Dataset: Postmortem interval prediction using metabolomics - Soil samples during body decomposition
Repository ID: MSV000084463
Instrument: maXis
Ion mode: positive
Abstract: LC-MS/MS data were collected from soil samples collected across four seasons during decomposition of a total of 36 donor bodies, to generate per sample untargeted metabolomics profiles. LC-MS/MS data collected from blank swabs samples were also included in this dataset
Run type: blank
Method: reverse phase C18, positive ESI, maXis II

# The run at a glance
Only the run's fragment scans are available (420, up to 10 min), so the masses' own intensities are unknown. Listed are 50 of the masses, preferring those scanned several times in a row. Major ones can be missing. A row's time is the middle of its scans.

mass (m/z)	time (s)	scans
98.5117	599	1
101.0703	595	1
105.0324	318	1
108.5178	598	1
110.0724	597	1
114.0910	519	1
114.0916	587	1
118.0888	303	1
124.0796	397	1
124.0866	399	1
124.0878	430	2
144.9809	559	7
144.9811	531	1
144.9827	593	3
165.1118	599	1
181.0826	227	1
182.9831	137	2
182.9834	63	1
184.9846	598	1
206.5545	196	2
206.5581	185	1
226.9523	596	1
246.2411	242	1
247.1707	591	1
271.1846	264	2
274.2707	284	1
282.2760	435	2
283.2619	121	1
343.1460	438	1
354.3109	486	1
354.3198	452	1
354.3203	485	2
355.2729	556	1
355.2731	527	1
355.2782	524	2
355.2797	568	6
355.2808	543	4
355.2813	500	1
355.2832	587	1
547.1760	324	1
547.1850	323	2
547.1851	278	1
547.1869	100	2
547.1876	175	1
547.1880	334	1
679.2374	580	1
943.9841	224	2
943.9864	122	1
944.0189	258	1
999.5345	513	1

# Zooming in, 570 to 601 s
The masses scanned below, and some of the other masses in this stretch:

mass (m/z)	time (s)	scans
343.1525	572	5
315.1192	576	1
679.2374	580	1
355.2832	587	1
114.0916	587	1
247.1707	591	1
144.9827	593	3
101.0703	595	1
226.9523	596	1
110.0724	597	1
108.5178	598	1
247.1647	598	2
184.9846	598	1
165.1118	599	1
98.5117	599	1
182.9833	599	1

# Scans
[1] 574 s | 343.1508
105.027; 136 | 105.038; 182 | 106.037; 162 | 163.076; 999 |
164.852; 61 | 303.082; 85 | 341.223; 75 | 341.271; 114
Likely Di(propylene glycol) dibenzoate, CC(COCC(C)OC(=O)c1ccccc1)OC(=O)c1ccccc1 (C20H22O5, [M+H]+). A better scan would help confirm this.
Candidates for C20H22O5 [M+H]+, with the chance of each:
Di(propylene glycol) dibenzoate, CC(COCC(C)OC(=O)c1ccccc1)OC(=O)c1ccccc1 76%
something else 24%
Annotated peaks:
163.076: C10H11O2+ loss of C10H12O3

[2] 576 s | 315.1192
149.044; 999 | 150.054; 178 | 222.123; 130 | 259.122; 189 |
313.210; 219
Tentative composition C14H15N6O3+.
Candidates for C14H14N6O3 [M+H]+, with the chance of each:
Dihydropteroate, N=c1nc(O)c2c([nH]1)NCC(CNc1ccc(C(=O)O)cc1)=N2 37%
something else 63%
Annotated peaks:
149.044: C6H5N4O+ loss of C8H10N2O2
259.122: C13H15N4O2+ loss of CN2O

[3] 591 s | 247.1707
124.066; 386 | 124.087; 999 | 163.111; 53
Tentative composition C16H23O2+. A better scan would help confirm this.
Annotated peaks:
163.111: C11H15O+ loss of C5H8O

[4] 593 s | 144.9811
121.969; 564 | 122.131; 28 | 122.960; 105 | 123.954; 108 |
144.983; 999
Tentative composition C2H7ClO3P+.

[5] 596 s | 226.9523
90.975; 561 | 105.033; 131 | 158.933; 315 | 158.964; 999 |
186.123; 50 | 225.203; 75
Likely salt cluster ion. A better scan would help confirm this.

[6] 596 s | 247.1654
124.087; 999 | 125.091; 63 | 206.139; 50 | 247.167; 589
Tentative composition C12H19N6+. A better scan would help confirm this.
Annotated peaks:
124.087: C6H10N3+ loss of C6H9N3
206.139: C10H16N5+ loss of C2H3N
247.167: precursor

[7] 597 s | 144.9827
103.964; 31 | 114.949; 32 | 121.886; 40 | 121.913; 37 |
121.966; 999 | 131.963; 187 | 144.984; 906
Likely inorganic or metal-containing ion.

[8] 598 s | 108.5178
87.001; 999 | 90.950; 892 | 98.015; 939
Likely inorganic or metal-containing ion. A better scan would help confirm this.

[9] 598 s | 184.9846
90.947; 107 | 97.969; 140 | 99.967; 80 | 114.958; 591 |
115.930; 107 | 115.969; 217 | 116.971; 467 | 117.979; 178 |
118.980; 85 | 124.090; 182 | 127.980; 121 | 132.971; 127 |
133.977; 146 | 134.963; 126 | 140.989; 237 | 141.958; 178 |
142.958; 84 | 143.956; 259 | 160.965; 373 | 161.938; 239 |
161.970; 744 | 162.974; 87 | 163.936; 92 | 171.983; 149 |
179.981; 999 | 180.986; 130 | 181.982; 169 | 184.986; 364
Likely inorganic or metal-containing ion. A better scan would help confirm this.

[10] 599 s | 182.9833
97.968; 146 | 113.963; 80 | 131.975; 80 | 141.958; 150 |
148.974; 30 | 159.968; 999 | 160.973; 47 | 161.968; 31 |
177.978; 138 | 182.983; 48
Likely inorganic or metal-containing ion.

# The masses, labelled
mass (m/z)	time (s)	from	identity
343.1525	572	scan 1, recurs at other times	likely Di(propylene glycol) dibenzoate, C20H22O5 [M+H]+, usually a lab contaminant (perhaps background, or a peak's tail)
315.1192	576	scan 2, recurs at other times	tentatively C14H15N6O3+ (perhaps background, or a peak's tail)
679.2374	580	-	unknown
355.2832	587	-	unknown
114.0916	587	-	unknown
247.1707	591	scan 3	tentatively C16H23O2+
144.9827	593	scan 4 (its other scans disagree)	tentatively C2H7ClO3P+
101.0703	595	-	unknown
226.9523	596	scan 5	probably a salt cluster ion
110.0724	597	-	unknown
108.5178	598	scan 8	probably an inorganic or metal-containing ion
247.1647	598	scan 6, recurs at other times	tentatively C12H19N6+ (perhaps background, or a peak's tail)
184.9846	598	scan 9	probably an inorganic or metal-containing ion
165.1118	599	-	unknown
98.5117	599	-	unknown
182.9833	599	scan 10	probably an inorganic or metal-containing ion